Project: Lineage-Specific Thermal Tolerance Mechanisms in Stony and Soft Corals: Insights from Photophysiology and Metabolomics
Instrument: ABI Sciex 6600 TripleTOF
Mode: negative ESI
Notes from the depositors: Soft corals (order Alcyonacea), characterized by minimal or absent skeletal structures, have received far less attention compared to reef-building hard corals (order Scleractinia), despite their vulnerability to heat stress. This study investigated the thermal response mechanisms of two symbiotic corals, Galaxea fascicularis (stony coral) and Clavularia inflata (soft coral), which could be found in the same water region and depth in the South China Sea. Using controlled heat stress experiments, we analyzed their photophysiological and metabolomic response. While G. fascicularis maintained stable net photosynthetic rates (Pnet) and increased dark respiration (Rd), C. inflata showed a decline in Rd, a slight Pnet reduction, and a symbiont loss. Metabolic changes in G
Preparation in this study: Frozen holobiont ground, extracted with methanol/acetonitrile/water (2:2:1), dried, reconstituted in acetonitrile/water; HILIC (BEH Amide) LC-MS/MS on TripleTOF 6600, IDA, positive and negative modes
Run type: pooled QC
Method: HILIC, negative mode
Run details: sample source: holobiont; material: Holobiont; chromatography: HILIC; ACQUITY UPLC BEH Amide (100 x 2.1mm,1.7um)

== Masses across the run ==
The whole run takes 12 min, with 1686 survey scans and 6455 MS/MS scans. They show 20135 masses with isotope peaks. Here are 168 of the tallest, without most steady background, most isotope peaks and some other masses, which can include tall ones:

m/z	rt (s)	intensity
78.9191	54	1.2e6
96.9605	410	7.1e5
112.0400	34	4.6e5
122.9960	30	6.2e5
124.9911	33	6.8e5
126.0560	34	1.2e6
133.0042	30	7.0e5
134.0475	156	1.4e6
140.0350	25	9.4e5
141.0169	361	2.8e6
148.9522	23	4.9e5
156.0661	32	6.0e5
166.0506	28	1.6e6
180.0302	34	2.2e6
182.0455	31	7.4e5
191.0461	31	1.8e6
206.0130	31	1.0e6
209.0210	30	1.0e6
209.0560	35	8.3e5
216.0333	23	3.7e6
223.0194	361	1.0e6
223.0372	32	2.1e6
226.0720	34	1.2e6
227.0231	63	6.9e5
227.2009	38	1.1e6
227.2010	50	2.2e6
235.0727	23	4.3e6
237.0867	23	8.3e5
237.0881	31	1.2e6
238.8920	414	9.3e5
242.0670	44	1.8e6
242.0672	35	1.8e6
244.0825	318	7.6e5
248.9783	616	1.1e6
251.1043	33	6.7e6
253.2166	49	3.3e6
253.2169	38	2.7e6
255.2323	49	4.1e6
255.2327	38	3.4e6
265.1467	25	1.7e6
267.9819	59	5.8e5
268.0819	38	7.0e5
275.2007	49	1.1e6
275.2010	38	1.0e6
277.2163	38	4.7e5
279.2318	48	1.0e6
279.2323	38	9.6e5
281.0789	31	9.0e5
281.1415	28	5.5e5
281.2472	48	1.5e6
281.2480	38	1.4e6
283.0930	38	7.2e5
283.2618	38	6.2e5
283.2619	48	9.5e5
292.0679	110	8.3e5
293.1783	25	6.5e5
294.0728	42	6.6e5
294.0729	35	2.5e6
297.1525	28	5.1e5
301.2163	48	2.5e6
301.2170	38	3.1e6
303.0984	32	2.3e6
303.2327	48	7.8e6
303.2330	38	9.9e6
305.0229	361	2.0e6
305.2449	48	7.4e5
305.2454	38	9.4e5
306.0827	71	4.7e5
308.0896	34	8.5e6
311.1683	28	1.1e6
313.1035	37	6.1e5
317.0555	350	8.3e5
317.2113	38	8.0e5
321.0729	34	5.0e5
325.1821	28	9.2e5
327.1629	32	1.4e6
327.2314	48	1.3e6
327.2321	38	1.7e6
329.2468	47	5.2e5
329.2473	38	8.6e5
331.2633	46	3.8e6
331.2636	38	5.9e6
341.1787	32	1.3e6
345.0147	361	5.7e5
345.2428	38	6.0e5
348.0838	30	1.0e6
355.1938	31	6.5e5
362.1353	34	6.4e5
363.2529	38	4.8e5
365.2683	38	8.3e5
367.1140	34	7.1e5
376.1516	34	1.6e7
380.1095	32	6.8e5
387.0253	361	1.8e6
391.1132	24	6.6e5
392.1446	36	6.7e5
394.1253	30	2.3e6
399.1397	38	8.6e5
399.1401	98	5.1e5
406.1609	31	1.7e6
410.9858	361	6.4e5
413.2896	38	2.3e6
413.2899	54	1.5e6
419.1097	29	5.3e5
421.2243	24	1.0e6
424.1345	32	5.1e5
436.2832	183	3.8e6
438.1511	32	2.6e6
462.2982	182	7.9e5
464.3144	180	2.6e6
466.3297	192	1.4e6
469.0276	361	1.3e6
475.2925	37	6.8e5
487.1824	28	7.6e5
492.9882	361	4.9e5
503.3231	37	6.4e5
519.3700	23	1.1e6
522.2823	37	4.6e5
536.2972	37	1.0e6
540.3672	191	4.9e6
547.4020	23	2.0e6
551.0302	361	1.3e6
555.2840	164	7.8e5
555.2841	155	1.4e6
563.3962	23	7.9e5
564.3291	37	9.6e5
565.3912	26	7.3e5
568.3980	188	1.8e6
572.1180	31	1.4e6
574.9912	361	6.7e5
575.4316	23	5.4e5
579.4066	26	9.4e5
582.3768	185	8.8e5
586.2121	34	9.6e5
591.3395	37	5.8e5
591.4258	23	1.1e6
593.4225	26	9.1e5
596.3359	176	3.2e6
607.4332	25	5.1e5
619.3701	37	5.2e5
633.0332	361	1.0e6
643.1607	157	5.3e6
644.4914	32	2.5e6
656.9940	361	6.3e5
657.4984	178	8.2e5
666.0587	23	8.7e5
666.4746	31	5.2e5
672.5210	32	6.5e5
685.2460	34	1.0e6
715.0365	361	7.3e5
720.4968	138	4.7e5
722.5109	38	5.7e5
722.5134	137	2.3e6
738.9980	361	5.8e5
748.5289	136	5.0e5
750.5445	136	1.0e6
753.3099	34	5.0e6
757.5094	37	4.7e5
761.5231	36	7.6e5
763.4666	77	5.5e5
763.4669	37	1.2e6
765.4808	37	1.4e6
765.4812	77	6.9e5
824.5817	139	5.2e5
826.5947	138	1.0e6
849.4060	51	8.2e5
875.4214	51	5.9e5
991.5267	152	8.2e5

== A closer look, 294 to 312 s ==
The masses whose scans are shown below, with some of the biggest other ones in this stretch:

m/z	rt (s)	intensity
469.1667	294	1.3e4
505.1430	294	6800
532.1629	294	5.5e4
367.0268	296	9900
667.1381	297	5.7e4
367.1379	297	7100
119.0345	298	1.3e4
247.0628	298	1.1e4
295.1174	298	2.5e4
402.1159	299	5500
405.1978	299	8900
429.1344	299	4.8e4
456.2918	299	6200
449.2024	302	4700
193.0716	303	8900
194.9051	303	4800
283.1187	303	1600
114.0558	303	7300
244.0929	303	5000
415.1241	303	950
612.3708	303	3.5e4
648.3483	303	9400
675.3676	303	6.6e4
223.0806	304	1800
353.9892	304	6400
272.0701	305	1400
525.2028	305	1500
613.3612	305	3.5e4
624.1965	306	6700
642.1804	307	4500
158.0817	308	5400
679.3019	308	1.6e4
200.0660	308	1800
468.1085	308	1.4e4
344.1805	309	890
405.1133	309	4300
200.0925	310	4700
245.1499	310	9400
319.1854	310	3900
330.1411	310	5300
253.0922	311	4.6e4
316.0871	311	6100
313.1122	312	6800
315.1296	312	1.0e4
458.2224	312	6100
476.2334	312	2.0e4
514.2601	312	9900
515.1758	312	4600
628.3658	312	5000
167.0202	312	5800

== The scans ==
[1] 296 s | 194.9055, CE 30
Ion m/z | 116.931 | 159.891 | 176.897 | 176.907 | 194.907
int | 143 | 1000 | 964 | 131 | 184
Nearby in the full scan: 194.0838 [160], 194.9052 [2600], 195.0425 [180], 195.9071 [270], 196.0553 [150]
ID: Reads as inorganic or metal-containing ion.

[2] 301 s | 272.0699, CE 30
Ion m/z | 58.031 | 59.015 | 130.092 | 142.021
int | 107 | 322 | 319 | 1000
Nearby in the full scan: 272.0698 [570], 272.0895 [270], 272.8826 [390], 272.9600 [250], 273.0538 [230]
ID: C10H14N3O4S-; most likely C10H15N3O4S as [M-H]-. No structure assigned. A better scan would help confirm this.
Assigned peaks: 58.031 C2H4NO- | 59.015 C2H3O2-

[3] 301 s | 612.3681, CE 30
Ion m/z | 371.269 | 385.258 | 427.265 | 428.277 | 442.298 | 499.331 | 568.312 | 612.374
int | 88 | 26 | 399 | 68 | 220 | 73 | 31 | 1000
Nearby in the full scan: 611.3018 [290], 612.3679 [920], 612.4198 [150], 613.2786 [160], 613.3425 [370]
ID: Formula candidates: C39H50NO5- 0.58. If right, neutral C39H51NO5, [M-H]-. If C39H50NO5-: assigned product ions: 568.312 C36H42NO5-, 442.298 C27H40NO4-, 428.277 C26H38NO4-, 427.265 C30H35O2-. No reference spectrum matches.

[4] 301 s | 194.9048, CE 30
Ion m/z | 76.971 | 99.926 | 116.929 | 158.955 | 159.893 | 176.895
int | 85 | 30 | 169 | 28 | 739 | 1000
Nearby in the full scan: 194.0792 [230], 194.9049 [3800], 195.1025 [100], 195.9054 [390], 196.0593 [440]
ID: Reads as inorganic or metal-containing ion.

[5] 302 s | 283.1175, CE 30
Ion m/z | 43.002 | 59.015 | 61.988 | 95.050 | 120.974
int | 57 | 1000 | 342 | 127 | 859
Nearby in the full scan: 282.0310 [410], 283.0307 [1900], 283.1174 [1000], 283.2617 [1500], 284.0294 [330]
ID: Tentative composition C14H19O6-. Much of the strong signal is not assigned to this ion. The spectrum may be mixed.

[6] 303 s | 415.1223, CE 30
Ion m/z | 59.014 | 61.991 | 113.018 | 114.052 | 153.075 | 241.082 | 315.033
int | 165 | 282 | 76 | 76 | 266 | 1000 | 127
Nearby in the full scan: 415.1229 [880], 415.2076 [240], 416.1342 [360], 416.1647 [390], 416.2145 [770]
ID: Small ions: 59.014 C2H3O2-. Formula candidates: C23H19N4O2S- 0.12. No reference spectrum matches.

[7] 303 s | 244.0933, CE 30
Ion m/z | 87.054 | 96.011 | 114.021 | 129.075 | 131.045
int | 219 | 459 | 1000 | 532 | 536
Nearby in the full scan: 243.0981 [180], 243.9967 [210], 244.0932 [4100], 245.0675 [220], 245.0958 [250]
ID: Tentative composition C9H14N3O5-.
Assigned peaks: 114.021 C4H4NO3- loss of C5H10N2O2 | 131.045 C4H7N2O3- loss of C5H7NO2

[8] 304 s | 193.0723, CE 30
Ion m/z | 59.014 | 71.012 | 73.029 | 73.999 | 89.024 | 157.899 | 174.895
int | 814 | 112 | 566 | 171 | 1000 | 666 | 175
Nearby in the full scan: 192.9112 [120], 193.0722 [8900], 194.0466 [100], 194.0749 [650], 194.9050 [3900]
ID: C7H13O6-; most likely C7H14O6 as [M-H]-. No structure assigned.
Assigned peaks: 59.014 C2H3O2- loss of C5H10O4 | 73.029 C3H5O2- loss of C4H8O4 | 89.024 C3H5O3- loss of C4H8O3

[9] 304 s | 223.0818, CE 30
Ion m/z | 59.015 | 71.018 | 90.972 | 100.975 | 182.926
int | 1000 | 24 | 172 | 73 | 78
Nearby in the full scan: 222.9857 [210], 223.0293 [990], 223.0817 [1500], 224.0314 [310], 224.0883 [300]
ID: C8H15O7-; most likely C6H12O5 as [M+CH3COO]-. No structure assigned. This ion alone may not settle the call. The spectrum may be mixed.
Assigned peaks: 59.015 C2H3O2- loss of C6H12O5

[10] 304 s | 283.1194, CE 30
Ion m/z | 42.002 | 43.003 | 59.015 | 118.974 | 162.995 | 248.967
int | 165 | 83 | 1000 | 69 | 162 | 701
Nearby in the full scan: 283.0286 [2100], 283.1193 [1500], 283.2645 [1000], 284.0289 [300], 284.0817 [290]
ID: Tentative composition C14H19O6-. A better scan would help confirm this. The spectrum may be mixed.

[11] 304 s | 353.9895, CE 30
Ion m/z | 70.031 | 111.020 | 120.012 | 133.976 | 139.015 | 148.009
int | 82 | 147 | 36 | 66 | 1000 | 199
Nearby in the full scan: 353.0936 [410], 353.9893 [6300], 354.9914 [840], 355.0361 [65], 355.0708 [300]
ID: Formula candidates: C8H10N3O9P2- 0.41. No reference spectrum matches.

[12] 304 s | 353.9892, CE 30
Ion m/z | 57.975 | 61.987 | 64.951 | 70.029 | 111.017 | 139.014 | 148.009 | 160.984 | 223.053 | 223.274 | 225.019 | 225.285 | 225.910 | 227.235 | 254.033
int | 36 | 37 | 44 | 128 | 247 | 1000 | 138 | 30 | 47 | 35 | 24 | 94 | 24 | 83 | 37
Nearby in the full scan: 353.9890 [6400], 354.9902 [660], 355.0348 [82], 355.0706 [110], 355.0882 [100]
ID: Small ions: 139.014 C5H3N2O3-, 70.029 C3H4NO-. Formula: undetermined. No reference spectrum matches.

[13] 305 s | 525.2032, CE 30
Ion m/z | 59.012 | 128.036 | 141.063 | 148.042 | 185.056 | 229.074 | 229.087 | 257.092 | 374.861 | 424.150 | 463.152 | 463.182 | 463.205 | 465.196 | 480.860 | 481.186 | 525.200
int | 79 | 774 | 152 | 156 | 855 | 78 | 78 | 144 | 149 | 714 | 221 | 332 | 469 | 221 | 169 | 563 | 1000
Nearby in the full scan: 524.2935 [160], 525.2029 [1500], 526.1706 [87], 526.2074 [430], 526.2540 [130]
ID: Small ions: 128.036 C5H6NO3-, 59.012 C2H3O2-. Formula: undetermined. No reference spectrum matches.

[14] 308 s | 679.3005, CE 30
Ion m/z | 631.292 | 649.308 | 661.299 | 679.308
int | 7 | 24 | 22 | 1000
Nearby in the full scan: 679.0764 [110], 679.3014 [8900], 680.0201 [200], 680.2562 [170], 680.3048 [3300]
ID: C40H43N2O8-; most likely C40H44N2O8 as [M-H]-. No structure assigned.

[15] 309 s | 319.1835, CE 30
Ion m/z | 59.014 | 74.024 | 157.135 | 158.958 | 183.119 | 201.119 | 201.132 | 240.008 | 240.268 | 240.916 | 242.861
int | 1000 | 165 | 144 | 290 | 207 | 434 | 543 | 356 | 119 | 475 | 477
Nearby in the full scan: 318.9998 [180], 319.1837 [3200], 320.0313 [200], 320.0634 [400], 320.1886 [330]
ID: Small ions: 74.024 C2H4NO2-, 59.014 C2H3O2-. Commonly read as 74.024 (glycinate), though other structures fit. Formula: undetermined. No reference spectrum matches.

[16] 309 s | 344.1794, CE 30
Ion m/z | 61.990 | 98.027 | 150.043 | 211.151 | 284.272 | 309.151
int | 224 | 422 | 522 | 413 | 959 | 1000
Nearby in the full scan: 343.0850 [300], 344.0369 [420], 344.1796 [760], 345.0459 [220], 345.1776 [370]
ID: Composition C15H26N3O6-; not identified further. A better scan would help confirm this. Much of the strong signal is not assigned to this ion. The spectrum may be mixed.

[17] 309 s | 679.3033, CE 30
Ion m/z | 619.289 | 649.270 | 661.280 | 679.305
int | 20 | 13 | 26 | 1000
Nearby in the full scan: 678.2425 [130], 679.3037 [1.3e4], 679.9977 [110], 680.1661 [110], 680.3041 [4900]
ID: C40H43N2O8-; most likely C40H44N2O8 as [M-H]-. No structure assigned. A better scan would help confirm this.
Ranked candidates for C40H44N2O8 [M-H]-: 0.36 O=C1CCC2(O)C3Cc4cc(-c5cc6c7c(c5O)OC5C(=O)CCC8(O)C(C6)N(CC6CC6)CCC758)c(O)c5c4C2(CCN3CC2CC2)C1O5 | 0.64 other

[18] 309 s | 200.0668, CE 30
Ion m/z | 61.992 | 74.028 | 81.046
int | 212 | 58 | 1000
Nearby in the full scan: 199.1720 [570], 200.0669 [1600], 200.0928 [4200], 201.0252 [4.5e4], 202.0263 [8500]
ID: Tentative composition C7H10N3O4-. The spectrum may be mixed.
Assigned peaks: 81.046 C4H5N2- loss of C3H5NO4

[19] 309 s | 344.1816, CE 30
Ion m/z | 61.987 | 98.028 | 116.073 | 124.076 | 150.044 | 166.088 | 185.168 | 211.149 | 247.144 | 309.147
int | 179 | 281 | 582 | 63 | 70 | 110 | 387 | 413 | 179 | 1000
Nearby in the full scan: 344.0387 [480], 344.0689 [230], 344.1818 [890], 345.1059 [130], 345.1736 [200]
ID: Tentative composition C15H26N3O6-.
Assigned peaks: 116.073 C5H10NO2- | 124.076 C7H10NO- | 166.088 C9H12NO2- loss of C6H14N2O4 | 247.144 C14H19N2O2- | 309.147 C15H21N2O5- loss of H2O + NH3

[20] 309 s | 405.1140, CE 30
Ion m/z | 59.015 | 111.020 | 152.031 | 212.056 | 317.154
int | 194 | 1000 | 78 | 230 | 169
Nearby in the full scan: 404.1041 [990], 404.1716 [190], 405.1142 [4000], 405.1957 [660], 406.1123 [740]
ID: Small ions: 59.015 C2H3O2-. Formula candidates: C18H22N4O3PS- 0.10. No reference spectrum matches.

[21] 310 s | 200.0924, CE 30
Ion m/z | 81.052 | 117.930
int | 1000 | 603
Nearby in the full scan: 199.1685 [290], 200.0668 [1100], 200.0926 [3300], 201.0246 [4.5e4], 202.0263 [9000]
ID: Tentative composition C9H14NO4-. A better scan would help confirm this. Much of the strong signal is not assigned to this ion.

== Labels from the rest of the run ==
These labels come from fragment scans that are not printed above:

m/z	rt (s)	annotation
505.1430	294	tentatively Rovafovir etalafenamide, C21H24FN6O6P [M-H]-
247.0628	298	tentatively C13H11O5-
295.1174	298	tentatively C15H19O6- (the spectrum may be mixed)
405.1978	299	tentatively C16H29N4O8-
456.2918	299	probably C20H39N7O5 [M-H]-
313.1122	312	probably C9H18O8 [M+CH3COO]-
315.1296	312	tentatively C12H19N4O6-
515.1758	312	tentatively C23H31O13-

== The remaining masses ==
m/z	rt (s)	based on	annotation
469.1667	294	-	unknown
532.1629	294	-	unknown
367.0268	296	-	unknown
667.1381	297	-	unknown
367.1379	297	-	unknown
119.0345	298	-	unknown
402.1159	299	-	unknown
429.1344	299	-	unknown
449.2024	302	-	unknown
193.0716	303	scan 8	probably C7H14O6 [M-H]-
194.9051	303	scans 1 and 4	probably an inorganic or metal-containing ion
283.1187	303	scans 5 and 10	tentatively C14H19O6- (the spectrum may be mixed)
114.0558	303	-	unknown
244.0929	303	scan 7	tentatively C9H14N3O5-
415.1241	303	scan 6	unknown
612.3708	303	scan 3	unknown
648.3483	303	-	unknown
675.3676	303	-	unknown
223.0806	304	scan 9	probably C6H12O5 [M+CH3COO]- (the spectrum may be mixed)
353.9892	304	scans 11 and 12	unknown
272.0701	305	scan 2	probably C10H15N3O4S [M-H]-
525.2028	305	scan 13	unknown
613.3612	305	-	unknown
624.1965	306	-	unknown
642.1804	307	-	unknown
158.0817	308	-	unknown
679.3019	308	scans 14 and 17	probably C40H44N2O8 [M-H]-
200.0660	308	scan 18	tentatively C7H10N3O4- (the spectrum may be mixed)
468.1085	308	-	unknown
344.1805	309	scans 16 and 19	probably C15H26N3O6- (the spectrum may be mixed)
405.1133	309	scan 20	unknown
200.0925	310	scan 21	tentatively C9H14NO4- (the spectrum may be mixed)
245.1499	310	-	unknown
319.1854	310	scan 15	unknown
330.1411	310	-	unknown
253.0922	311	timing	probably [M-H]- of the molecule that gives 313.1122 (C9H18O8)
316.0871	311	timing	probably [M+NO3]- of the molecule that gives 313.1122 (C9H18O8)
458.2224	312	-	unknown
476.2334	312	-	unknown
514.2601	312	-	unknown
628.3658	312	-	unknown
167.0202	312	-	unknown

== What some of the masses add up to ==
- At 312 s, 3 masses probably come from one molecule, C9H18O8: 313.1122 [M+CH3COO]-, 253.0922 [M-H]- and 316.0871 [M+NO3]-.